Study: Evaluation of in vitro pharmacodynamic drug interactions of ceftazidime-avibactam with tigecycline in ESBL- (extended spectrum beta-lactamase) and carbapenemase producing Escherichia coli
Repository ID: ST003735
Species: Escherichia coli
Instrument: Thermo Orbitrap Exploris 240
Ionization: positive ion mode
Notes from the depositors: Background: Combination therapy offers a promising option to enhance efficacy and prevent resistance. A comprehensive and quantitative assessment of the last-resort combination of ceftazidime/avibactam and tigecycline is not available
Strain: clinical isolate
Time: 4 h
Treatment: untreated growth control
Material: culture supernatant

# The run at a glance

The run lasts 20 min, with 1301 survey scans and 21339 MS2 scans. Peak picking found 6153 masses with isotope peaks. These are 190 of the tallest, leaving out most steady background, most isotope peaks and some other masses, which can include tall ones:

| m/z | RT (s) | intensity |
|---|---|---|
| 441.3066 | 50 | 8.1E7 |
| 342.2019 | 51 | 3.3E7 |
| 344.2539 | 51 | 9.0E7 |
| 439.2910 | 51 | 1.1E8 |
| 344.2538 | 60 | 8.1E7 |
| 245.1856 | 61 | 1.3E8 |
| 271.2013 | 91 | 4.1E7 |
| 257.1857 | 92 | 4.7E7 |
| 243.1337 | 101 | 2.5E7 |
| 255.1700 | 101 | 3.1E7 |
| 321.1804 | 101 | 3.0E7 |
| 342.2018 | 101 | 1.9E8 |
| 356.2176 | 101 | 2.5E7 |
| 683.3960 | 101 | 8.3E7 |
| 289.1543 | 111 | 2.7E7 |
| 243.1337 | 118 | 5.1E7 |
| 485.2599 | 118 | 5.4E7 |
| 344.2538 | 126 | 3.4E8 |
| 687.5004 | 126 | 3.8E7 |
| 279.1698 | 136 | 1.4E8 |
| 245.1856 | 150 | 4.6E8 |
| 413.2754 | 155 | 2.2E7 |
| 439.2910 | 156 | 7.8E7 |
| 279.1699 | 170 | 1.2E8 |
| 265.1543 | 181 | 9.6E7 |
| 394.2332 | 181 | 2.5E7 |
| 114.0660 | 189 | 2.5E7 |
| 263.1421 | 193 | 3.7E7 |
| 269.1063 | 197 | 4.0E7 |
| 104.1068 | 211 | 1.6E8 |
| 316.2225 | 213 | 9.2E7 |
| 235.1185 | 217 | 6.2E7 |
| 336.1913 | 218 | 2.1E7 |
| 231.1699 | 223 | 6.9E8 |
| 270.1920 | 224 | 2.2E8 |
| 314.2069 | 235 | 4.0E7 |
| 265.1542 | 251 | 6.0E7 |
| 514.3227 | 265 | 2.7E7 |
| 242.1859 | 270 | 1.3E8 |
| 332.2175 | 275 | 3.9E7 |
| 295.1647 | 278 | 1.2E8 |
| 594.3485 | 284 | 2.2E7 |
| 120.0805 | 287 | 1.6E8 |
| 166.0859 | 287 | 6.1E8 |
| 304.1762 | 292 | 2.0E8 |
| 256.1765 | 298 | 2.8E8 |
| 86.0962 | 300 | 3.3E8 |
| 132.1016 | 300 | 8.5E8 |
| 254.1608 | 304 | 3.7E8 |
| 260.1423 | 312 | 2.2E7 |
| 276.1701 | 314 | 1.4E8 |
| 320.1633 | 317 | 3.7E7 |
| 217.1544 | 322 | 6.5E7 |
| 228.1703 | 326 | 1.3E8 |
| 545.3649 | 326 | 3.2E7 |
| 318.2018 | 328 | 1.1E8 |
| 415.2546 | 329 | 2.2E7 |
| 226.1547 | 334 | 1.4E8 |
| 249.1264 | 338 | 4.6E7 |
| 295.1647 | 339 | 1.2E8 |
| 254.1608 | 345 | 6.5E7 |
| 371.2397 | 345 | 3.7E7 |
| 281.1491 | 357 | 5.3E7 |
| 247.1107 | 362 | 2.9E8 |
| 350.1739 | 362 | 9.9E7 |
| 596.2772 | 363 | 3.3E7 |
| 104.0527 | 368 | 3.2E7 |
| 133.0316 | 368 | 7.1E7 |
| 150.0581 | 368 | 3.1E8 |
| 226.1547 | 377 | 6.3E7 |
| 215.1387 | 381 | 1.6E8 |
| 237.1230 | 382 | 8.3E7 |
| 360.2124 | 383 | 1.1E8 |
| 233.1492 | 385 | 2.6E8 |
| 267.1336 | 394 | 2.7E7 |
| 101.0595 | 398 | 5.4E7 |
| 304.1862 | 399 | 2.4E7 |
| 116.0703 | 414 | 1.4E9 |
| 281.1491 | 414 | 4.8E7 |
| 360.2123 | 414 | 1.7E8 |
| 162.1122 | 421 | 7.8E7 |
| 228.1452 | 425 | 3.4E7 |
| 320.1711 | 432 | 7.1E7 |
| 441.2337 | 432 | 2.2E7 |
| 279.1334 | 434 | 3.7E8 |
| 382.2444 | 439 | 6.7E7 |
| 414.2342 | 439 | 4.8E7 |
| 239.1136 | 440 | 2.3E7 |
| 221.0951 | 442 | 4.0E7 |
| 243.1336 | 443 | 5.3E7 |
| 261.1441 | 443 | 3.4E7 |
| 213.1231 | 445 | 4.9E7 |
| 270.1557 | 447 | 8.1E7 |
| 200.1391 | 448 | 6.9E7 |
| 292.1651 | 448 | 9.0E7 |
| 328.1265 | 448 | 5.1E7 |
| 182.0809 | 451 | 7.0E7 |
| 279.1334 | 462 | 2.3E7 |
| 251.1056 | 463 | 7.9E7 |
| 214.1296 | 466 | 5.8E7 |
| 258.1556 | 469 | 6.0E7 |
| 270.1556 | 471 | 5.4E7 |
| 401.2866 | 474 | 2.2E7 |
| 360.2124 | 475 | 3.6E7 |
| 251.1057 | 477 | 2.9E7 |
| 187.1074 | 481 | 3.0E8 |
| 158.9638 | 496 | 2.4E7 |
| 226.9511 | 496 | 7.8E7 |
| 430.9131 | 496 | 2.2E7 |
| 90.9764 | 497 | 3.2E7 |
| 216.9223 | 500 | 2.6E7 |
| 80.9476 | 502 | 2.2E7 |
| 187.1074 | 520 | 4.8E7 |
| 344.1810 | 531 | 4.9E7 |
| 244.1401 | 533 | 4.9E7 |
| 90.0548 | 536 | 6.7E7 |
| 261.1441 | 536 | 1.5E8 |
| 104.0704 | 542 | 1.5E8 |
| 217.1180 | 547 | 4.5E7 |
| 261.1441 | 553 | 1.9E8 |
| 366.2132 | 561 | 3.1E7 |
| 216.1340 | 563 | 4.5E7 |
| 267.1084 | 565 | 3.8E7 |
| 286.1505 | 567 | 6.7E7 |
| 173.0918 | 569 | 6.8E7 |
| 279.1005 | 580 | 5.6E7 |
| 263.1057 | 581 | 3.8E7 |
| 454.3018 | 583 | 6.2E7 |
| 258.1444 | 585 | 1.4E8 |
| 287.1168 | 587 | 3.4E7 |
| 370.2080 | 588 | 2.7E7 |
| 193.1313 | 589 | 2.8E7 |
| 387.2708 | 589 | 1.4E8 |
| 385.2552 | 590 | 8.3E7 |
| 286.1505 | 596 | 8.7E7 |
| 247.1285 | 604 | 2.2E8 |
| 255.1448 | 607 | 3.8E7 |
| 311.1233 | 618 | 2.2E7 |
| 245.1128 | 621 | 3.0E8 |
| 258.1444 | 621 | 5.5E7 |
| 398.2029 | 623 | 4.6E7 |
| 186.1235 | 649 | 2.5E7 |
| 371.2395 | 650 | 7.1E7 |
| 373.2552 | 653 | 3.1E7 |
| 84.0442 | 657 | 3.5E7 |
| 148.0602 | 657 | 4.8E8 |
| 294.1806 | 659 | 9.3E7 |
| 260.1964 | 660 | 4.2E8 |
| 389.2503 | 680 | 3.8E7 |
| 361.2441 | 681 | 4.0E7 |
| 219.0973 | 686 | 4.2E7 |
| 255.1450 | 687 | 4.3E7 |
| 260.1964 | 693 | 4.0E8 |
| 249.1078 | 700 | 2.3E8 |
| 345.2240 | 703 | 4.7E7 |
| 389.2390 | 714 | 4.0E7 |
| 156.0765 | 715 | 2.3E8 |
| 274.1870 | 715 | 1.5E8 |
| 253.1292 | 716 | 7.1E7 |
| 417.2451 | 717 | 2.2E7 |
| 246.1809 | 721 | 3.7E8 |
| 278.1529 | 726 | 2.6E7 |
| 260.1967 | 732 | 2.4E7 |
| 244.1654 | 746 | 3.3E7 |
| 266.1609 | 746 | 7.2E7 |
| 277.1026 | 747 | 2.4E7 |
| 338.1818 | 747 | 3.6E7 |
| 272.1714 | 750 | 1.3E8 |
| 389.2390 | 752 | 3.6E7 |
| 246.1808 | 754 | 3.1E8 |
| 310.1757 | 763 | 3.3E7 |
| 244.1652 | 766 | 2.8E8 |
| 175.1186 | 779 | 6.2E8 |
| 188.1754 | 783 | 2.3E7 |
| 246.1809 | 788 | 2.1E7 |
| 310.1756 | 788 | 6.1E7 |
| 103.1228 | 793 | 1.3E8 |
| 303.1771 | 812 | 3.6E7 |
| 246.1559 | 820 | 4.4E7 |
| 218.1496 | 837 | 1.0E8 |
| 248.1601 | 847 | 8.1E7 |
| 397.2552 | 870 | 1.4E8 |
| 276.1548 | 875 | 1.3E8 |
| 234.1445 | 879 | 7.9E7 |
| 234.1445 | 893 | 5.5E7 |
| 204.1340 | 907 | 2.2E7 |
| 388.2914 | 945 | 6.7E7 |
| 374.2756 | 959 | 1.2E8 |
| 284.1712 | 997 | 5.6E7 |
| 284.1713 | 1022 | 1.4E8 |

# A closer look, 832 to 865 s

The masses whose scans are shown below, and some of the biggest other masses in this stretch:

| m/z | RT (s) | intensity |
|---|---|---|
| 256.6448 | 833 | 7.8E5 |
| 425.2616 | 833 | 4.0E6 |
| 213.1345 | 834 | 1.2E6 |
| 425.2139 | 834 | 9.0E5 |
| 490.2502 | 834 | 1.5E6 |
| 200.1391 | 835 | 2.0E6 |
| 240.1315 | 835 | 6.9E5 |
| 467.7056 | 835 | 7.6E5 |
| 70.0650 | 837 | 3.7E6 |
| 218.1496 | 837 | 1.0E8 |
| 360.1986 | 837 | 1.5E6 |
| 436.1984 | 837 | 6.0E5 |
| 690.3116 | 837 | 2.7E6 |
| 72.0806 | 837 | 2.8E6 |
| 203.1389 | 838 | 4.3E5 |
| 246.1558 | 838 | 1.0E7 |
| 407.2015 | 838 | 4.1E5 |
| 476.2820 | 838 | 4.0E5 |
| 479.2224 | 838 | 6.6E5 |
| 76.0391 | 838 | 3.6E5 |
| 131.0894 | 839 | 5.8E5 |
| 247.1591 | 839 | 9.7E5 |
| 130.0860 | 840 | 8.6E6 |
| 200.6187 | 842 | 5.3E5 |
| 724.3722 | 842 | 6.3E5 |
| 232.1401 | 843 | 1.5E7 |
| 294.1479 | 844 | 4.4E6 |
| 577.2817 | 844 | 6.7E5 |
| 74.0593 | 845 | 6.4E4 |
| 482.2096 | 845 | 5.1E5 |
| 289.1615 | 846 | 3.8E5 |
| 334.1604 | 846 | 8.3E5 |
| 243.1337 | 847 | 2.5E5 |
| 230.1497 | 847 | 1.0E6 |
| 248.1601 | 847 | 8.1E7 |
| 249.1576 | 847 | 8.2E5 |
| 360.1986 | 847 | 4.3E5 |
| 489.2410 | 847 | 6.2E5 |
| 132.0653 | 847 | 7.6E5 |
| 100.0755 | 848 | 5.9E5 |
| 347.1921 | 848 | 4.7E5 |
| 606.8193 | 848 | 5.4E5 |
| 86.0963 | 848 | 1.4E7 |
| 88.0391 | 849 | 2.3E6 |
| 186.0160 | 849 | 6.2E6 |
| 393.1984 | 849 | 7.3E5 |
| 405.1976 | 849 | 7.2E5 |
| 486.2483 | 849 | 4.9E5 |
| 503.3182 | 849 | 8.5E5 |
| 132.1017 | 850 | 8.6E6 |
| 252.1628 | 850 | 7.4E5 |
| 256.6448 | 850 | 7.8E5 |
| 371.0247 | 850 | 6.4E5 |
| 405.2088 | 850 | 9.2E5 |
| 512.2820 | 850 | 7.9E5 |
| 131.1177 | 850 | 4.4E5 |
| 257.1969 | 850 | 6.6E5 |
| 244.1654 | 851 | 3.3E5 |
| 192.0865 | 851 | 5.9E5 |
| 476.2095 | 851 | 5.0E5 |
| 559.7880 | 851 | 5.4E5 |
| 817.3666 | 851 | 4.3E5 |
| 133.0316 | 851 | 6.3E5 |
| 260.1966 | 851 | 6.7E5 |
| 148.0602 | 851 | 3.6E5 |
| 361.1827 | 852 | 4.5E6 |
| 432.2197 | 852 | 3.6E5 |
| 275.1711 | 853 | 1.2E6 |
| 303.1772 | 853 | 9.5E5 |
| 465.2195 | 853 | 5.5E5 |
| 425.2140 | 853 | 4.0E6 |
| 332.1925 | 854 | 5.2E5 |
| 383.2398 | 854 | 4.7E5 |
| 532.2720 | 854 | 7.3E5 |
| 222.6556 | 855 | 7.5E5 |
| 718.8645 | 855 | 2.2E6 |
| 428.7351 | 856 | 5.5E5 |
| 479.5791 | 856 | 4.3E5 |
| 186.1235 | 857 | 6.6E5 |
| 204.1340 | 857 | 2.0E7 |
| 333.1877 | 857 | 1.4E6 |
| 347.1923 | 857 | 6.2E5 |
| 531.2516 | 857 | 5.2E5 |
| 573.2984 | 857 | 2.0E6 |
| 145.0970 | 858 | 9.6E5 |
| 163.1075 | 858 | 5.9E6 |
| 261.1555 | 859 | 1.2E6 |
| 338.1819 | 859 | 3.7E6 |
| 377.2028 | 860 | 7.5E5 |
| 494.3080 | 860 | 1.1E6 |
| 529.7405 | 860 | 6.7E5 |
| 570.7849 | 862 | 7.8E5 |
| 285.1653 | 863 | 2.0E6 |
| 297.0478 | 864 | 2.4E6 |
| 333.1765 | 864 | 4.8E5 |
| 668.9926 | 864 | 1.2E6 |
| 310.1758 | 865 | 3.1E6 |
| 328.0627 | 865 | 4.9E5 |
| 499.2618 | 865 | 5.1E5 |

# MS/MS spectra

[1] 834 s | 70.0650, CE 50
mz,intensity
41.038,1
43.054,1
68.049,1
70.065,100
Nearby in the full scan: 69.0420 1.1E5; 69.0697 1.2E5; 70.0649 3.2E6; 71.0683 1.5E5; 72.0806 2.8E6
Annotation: Losses from the precursor: HCN to 43.054. The ion is C4H8N+. Possibly formed in the source. Estimated probability 0.99.

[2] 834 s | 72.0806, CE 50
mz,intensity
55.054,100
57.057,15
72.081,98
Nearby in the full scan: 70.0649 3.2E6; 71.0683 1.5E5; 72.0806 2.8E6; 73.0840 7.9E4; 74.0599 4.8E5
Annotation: Losses from the precursor: NH3 to 55.054. The ion is C4H10N+. Possibly formed in the source. Estimated probability 1.00.

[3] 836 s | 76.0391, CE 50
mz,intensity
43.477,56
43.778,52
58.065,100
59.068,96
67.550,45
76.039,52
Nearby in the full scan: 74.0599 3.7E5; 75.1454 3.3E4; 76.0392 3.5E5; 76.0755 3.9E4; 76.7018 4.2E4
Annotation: Ion formula probably C2H6NO2+. Some main peaks are unassigned, so the spectrum may be mixed.

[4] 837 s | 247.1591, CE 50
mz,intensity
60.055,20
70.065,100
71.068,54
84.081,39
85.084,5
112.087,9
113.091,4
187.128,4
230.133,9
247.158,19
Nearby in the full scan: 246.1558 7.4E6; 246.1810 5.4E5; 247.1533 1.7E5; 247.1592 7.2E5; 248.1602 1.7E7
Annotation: Ion C9H20N5O3+, likely [M+H]+ of C9H19N5O3; structure open. What was isolated is the M+1 isotope of that ion. Estimated probability 0.87.

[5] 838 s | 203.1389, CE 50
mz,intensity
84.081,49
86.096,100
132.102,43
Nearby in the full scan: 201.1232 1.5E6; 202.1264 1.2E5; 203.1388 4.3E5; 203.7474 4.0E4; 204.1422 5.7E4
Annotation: Ion C9H19N2O3+, likely [M+H]+ of C9H18N2O3; structure open. Estimated probability 0.97. Class: Carboxylic acids and derivatives.
Possible structures for C9H18N2O3 [M+H]+ (probability):
Ala-Leu, CC(C)CC(NC(=O)C(C)N)C(=O)O 0.39
Ala-Ile, CCC(C)C(NC(=O)C(C)N)C(=O)O 0.10
none of these 0.51

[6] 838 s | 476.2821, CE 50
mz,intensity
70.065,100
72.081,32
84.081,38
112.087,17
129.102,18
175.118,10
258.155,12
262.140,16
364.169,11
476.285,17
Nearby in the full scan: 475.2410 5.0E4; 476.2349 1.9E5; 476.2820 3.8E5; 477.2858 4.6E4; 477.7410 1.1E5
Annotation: Ion formula probably C19H38N7O7+. Estimated probability 0.51.

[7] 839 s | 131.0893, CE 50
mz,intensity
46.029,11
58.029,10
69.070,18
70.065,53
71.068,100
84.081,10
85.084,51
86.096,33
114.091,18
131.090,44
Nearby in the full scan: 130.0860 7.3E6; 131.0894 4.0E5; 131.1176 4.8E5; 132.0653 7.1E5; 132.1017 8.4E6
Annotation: Losses from the precursor: CH2O2 to 85.084, C2H4O2 to 71.068. The ion is C6H12NO2+. What was isolated is the M+1 isotope of that ion. The spectrum may be mixed.

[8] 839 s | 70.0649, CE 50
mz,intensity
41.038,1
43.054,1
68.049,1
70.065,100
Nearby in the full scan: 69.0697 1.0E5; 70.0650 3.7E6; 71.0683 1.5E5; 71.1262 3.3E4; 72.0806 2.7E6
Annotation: Losses from the precursor: HCN to 43.054. The ion is C4H8N+. Possibly formed in the source. Estimated probability 0.99.

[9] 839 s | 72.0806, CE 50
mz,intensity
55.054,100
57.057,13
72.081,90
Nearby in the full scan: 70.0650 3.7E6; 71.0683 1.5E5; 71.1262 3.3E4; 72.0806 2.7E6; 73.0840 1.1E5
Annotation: Losses from the precursor: NH3 to 55.054. The ion is C4H10N+. Possibly formed in the source. Estimated probability 1.00.

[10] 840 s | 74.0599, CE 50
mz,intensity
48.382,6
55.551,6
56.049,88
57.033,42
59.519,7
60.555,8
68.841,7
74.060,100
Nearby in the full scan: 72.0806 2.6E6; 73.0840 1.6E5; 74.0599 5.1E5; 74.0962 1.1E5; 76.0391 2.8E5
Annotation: Losses from the precursor: NH3 to 57.033, H2O to 56.049. Ion C3H8NO+, likely [M+H]+ of C3H7NO; structure open. Estimated probability 0.89.
Possible structures for C3H7NO [M+H]+ (probability):
Aminoacetone, CC(=O)CN 0.39
Propanamide, CCC(N)=O 0.09
2-aminoprop-2-en-1-ol, C=C(N)CO 0.03
none of these 0.49

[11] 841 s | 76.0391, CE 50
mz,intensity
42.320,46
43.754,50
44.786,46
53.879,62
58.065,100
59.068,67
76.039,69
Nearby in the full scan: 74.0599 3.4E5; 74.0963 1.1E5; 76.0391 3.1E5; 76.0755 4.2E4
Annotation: Ion formula probably C2H6NO2+. Some main peaks are unassigned, so the spectrum may be mixed.

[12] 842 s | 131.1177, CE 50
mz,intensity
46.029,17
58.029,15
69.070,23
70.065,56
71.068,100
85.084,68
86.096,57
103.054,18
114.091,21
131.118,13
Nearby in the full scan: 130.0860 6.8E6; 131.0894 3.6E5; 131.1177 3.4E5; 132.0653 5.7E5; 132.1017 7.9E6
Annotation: Losses from the precursor: CH3NO to 86.096. The ion is C6H15N2O+. Estimated probability 1.00. Class: Carboxylic acids and derivatives. The spectrum may be mixed.

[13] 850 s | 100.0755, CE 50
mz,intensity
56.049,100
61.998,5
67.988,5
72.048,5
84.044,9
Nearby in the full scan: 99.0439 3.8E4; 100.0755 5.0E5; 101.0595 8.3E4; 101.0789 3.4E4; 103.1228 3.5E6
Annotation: The ion is C5H10NO+. Estimated probability 1.00.

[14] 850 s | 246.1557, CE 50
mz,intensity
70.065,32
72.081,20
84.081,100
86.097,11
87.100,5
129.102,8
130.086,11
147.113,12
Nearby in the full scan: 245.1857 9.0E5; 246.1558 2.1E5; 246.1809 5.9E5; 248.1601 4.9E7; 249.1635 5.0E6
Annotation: Ion C9H20N5O3+, likely [M+H]+ of C9H19N5O3; structure open. Estimated probability 0.89. Class: Carboxylic acids and derivatives. The spectrum may be mixed.

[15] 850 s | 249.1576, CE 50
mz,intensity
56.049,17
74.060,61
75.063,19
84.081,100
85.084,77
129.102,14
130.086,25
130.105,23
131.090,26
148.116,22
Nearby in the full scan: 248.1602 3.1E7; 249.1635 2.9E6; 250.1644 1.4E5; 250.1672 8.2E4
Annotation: Low-mass fragments fit 130.086 C6H12NO2+, 129.102 C6H13N2O+, 84.081 C5H10N+, 74.060 C3H8NO+, 56.049 C3H6N+. The spectrum may be mixed.

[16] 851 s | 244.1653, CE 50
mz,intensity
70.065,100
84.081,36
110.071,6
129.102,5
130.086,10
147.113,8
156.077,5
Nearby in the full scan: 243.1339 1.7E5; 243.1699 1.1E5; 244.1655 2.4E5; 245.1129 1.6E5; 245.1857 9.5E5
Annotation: Tentatively Lysylproline, NCCCCC(N)C(=O)N1CCCC1C(=O)O or a related isomer (C11H21N3O3, [M+H]+). Estimated probability 0.50. Class: Carboxylic acids and derivatives.
Possible structures for C11H21N3O3 [M+H]+ (probability):
Lysylproline, NCCCCC(N)C(=O)N1CCCC1C(=O)O 0.17
prolyllysine, NCCCCC(NC(=O)C1CCCN1)C(=O)O 0.14
none of these 0.69

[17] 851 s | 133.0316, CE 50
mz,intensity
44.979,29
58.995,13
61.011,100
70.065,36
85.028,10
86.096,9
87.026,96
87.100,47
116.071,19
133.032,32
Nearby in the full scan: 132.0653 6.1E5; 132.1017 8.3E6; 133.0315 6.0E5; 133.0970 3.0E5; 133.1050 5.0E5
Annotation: Losses from the precursor: CH2O2 to 87.026. Low-mass fragments fit 85.028 C4H5O2+. The spectrum may be mixed.

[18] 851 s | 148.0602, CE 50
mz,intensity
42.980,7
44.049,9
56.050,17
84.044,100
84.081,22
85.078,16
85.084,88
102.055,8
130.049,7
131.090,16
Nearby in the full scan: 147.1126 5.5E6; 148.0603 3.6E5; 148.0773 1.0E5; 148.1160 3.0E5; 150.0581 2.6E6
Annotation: Losses from the precursor: CH2O2 + H2O to 84.044. The ion is C5H10NO4+. Possibly formed in the source. The spectrum may be mixed.

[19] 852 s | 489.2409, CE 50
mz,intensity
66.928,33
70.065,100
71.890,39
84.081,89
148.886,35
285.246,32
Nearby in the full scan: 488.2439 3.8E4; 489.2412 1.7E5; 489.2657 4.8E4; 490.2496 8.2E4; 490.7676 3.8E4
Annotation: Ion C18H33N8O8+, likely [M+H]+ of C18H32N8O8; structure open. A better scan would help confirm this. Estimated probability 0.70.

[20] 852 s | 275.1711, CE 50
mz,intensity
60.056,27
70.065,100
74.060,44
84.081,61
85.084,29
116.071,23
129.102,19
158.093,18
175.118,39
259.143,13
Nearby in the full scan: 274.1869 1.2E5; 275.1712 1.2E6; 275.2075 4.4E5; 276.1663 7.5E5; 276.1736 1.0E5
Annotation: Ion C11H23N4O4+, likely [M+H]+ of C11H22N4O4; structure open. Estimated probability 0.84.

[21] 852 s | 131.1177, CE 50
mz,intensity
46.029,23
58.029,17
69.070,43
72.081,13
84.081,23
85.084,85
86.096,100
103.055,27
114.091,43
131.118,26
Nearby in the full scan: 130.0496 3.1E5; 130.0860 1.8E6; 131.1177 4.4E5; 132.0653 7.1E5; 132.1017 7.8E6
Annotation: Losses from the precursor: NH3 to 114.091, CH3NO to 86.096. Tentatively N-(5-aminopentyl)formamide, NCCCCCNC=O (C6H14N2O, [M+H]+). Estimated probability 0.65. Class: Carboxylic acids and derivatives.
Possible structures for C6H14N2O [M+H]+ (probability):
N-(5-aminopentyl)formamide, NCCCCCNC=O 0.65
none of these 0.35

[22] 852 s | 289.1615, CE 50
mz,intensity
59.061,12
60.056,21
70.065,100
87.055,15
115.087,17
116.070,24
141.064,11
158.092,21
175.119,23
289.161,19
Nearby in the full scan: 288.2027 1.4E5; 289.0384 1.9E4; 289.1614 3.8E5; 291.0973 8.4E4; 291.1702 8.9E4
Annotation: Ion C10H21N6O4+, likely [M+H]+ of C10H20N6O4; structure open. Estimated probability 0.97. Class: Carboxylic acids and derivatives.
Possible structures for C10H20N6O4 [M+H]+ (probability):
NC(=O)CC(N)C(=O)OC(=O)C(N)CCCN=C(N)N 0.30
none of these 0.70

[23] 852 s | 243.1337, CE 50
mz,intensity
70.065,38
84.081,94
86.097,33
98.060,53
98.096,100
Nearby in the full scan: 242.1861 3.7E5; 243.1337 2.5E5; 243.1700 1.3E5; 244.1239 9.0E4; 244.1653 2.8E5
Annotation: The ion is C11H19N2O4+. Estimated probability 0.99.

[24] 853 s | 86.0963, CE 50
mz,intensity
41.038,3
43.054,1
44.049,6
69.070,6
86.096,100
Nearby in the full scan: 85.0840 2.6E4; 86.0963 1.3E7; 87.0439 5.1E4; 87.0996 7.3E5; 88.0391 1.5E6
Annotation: Losses from the precursor: NH3 to 69.070, C3H6 to 44.049, C2H7N to 41.038. Ion C5H12N+, likely [M+H]+ of C5H11N; structure open. Estimated probability 0.74.
Possible structures for C5H11N [M+H]+ (probability):
pentan-2-imine, CCCC(C)=N 0.14
2-methylbutan-1-imine, CCC(C)C=N 0.03
none of these 0.83

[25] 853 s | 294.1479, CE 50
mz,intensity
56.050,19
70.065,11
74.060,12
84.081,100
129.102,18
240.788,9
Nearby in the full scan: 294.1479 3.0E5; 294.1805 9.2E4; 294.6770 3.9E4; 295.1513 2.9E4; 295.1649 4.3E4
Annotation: Ion C11H24N3O4S+, likely [M+H]+ of C11H23N3O4S; structure open. Estimated probability 0.93. Class: Carboxylic acids and derivatives. A better scan would help confirm this.
Possible structures for C11H23N3O4S [M+H]+ (probability):
2-(2,6-diaminohexanoylamino)-4-methylsulfinylbutanoic acid, CS(=O)CCC(NC(=O)C(N)CCCCN)C(=O)O 0.22
CS(=O)CCC(N)C(=O)NC(CCCCN)C(=O)O (in silico) 0.05
none of these 0.73

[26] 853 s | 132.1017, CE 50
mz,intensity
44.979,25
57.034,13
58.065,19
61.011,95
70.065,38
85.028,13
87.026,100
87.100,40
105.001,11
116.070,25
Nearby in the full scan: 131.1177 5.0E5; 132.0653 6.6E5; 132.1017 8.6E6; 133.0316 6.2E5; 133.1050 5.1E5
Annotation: The ion is C6H14NO2+. Possibly formed in the source. Some main peaks are unassigned, so the spectrum may be mixed.

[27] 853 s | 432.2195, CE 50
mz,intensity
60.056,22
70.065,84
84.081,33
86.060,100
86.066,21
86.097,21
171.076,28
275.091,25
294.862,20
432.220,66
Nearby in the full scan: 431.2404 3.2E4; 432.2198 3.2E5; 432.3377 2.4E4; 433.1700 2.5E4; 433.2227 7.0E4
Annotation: The ion is C16H30N7O7+. This ion alone may not settle the call. Estimated probability 0.96.

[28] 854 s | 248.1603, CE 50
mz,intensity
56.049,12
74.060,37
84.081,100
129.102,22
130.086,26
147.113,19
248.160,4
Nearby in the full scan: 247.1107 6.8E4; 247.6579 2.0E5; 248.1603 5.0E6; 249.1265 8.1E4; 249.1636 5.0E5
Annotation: Likely Thr-Lys, CC(O)C(N)C(=O)NC(CCCCN)C(=O)O or a close isomer (C10H21N3O4, [M+H]+). Estimated probability 0.73. Class: Carboxylic acids and derivatives.

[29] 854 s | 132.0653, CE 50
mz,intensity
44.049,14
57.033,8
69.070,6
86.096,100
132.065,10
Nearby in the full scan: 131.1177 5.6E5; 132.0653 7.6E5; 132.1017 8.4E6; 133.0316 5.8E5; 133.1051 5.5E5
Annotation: The ion is C5H10NO3+. Some main peaks are unassigned, so the spectrum may be mixed. The spectrum may be mixed.

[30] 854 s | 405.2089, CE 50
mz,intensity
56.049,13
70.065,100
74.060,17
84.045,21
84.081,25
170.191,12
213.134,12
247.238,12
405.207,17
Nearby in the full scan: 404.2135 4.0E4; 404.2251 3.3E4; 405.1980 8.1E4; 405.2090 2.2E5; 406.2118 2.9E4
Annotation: Tentatively Arg-Thr-Glu, CC(O)C(NC(=O)C(N)CCCN=C(N)N)C(=O)NC(CCC(=O)O)C(=O)O or a related isomer (C15H28N6O7, [M+H]+). A better scan would help confirm this. Estimated probability 0.51.

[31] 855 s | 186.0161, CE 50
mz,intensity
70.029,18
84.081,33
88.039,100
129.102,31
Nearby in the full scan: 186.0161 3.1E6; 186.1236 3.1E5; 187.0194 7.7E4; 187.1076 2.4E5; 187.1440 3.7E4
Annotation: Losses from the precursor: H3PO4 to 88.039. Likely O-phosphoserine, NC(COP(=O)(O)O)C(=O)O (C3H8NO6P, [M+H]+). Estimated probability 0.85.
Possible structures for C3H8NO6P [M+H]+ (probability):
O-phosphoserine, NC(COP(=O)(O)O)C(=O)O 0.85
none of these 0.15

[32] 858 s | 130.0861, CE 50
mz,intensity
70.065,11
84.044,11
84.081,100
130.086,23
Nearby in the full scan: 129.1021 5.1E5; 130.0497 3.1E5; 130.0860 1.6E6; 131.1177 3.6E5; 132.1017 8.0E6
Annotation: The ion is C6H12NO2+. Estimated probability 1.00. Class: Carboxylic acids and derivatives. Possibly formed in the source.

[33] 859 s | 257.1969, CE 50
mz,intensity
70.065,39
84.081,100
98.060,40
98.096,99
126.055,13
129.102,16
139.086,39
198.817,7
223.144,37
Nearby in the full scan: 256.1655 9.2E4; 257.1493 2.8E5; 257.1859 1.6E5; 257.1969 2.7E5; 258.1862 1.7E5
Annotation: The ion is C12H25N4O2+. Estimated probability 0.93. Class: Carboxylic acids and derivatives.

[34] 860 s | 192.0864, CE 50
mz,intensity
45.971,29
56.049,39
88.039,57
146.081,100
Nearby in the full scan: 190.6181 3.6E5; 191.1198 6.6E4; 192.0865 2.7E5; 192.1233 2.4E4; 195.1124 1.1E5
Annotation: The ion is C7H14NO5+. Estimated probability 0.99. Class: Carboxylic acids and derivatives.

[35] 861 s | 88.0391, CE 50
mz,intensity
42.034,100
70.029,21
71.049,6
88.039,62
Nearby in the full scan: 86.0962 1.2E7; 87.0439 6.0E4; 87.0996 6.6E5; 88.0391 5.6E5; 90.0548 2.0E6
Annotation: Elutes with scan 31, whose fragments include this mass, so it may be a piece broken off in the ion source. Going by this scan only: The ion is C3H6NO2+. Possibly formed in the source. Estimated probability 1.00.

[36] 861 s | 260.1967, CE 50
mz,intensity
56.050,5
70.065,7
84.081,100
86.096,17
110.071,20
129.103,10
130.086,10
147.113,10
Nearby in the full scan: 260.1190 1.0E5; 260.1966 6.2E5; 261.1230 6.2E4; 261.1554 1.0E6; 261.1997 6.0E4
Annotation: The ion is C12H26N3O3+. Estimated probability 1.00. Class: Carboxylic acids and derivatives. Possibly formed in the source.

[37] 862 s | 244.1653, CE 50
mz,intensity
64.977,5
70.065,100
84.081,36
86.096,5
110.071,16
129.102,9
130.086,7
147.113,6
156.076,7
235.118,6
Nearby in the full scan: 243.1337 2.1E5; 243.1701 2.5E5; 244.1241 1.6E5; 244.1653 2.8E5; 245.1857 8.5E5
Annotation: Ion C11H22N3O3+, likely [M+H]+ of C11H21N3O3; structure open. Estimated probability 0.98. Class: Carboxylic acids and derivatives.
Possible structures for C11H21N3O3 [M+H]+ (probability):
Lysylproline, NCCCCC(N)C(=O)N1CCCC1C(=O)O 0.16
prolyllysine, NCCCCC(NC(=O)C1CCCN1)C(=O)O 0.14
none of these 0.70

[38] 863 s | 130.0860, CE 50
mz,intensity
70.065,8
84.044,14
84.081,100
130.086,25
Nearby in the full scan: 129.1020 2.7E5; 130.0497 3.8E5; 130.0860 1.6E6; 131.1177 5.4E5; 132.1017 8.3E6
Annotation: The ion is C6H12NO2+. Estimated probability 1.00. Class: Carboxylic acids and derivatives. Possibly formed in the source.

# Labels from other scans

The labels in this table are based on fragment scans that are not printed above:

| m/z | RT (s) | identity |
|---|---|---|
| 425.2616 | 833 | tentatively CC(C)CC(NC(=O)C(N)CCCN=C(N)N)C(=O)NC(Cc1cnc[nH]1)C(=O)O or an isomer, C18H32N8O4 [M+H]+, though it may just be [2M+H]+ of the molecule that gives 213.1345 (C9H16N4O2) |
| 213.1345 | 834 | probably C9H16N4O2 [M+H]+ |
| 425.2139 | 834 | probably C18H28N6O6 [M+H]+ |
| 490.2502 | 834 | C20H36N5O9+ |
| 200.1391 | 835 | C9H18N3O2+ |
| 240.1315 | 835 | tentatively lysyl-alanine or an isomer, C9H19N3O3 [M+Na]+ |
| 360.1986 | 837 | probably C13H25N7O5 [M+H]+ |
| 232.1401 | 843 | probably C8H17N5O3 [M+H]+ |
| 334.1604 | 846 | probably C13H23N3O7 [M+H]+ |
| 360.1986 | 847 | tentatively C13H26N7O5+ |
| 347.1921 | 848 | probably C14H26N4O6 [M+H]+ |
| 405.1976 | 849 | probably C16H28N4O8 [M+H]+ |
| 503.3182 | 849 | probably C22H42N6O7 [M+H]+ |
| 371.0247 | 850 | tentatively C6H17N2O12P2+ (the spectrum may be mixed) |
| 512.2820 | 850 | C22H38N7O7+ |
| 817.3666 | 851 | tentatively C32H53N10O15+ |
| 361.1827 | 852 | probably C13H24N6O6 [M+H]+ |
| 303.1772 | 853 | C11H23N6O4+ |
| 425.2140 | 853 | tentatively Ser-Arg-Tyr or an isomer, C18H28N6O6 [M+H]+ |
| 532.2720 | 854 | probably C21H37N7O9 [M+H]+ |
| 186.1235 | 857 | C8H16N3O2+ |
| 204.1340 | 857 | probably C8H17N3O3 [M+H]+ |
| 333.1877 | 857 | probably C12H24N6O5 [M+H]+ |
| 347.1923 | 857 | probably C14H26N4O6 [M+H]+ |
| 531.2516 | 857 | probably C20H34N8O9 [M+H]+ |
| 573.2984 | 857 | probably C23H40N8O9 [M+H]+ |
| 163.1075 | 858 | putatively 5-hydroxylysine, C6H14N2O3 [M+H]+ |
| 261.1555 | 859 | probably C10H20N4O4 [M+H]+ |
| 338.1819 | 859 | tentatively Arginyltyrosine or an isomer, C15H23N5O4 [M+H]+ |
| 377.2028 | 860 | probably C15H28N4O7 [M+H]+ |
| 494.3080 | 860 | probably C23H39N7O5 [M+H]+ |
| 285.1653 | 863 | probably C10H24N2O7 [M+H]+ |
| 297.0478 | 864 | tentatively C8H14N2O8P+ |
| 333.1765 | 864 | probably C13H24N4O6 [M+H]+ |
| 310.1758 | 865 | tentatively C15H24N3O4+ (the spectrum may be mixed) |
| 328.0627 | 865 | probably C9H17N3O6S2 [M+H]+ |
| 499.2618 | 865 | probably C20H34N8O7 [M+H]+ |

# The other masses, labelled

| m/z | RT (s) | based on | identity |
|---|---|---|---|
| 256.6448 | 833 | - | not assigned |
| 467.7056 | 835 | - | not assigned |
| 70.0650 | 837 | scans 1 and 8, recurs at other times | C4H8N+ (perhaps background, or a peak's tail) |
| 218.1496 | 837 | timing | probably [M+H]+ of the molecule that gives 240.1315 (tentatively lysyl-alanine or an isomer) |
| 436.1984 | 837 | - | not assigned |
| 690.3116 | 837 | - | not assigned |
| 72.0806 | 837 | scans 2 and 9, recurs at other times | C4H10N+ (perhaps background, or a peak's tail) |
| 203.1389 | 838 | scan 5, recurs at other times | probably C9H18N2O3 [M+H]+ (perhaps background, or a peak's tail) |
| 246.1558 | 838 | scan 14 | probably C9H19N5O3 [M+H]+ (the spectrum may be mixed) |
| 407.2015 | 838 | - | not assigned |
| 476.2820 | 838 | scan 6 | tentatively C19H38N7O7+ |
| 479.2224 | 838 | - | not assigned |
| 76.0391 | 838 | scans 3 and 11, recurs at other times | tentatively C2H6NO2+ (the spectrum may be mixed) (perhaps background, or a peak's tail) |
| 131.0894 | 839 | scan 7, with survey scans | probably an isotope peak of 130.0860 |
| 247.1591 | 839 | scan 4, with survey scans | probably an isotope peak of 246.1558 |
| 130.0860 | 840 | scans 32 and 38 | C6H12NO2+ |
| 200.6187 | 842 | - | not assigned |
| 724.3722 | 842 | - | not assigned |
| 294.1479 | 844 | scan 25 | probably C11H23N3O4S [M+H]+ |
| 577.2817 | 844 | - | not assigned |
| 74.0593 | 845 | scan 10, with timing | C3H8NO+, probably an in-source fragment of the molecule that gives 248.1601 (likely Thr-Lys or an isomer) |
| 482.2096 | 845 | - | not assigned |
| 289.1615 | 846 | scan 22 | probably C10H20N6O4 [M+H]+ |
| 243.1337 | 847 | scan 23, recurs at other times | C11H19N2O4+ (perhaps background, or a peak's tail) |
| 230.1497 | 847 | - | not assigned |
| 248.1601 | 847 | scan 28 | likely Thr-Lys or an isomer, C10H21N3O4 [M+H]+ |
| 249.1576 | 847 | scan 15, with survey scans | probably an isotope peak of 248.1601 |
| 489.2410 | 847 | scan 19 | probably C18H32N8O8 [M+H]+ |
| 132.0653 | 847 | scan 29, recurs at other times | probably C5H10NO3+ (the spectrum may be mixed) (perhaps background, or a peak's tail) |
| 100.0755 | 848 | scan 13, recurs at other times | C5H10NO+ (perhaps background, or a peak's tail) |
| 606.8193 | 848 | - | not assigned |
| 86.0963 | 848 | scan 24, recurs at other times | probably C5H11N [M+H]+ (perhaps background, or a peak's tail) |
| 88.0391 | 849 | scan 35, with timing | C3H6NO2+, probably an in-source fragment of the molecule that gives 186.0160 (likely O-phosphoserine) |
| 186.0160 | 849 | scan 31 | likely O-phosphoserine, C3H8NO6P [M+H]+ |
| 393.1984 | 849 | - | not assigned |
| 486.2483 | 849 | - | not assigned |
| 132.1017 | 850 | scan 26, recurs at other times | probably C6H14NO2+ (the spectrum may be mixed) (perhaps background, or a peak's tail) |
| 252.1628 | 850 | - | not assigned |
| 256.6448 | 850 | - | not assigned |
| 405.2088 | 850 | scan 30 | tentatively Arg-Thr-Glu or an isomer, C15H28N6O7 [M+H]+ |
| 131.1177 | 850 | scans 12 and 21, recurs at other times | tentatively N-(5-aminopentyl)formamide, C6H14N2O [M+H]+ (perhaps background, or a peak's tail) |
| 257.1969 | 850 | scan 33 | C12H25N4O2+ |
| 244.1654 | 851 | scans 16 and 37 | tentatively Lysylproline or an isomer, C11H21N3O3 [M+H]+ |
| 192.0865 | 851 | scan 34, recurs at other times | C7H14NO5+ (perhaps background, or a peak's tail) |
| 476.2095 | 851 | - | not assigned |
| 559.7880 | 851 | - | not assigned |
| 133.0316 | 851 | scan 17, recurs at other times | not assigned (perhaps background, or a peak's tail) |
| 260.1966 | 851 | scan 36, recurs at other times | C12H26N3O3+ (perhaps background, or a peak's tail) |
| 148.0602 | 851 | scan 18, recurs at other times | probably C5H10NO4+ (the spectrum may be mixed) (perhaps background, or a peak's tail) |
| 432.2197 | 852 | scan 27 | probably C16H30N7O7+ |
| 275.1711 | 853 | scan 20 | probably C11H22N4O4 [M+H]+ |
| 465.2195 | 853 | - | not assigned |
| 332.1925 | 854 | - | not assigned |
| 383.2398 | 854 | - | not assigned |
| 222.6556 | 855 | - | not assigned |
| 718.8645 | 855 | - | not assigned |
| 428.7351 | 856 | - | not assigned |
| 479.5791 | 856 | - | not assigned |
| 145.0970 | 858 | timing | probably [M+H-H2O]+ of the molecule that gives 163.1075 (putatively 5-hydroxylysine) |
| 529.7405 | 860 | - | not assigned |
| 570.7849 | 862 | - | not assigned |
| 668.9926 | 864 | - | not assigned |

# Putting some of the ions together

- At 835 s, 2 masses probably come from one molecule, tentatively lysyl-alanine or an isomer (C9H19N3O3): 240.1315 [M+Na]+ and 218.1496 [M+H]+.
- At 847 s, 2 masses probably come from one molecule, likely Thr-Lys or an isomer (C10H21N3O4): 248.1601 [M+H]+ and 74.0593 fragment.
- At 849 s, 2 masses probably come from one molecule, likely O-phosphoserine (C3H8NO6P): 186.0160 [M+H]+ and 88.0391 fragment.
- At 858 s, 2 masses probably come from one molecule, putatively 5-hydroxylysine (C6H14N2O3): 163.1075 [M+H]+ and 145.0970 [M+H-H2O]+.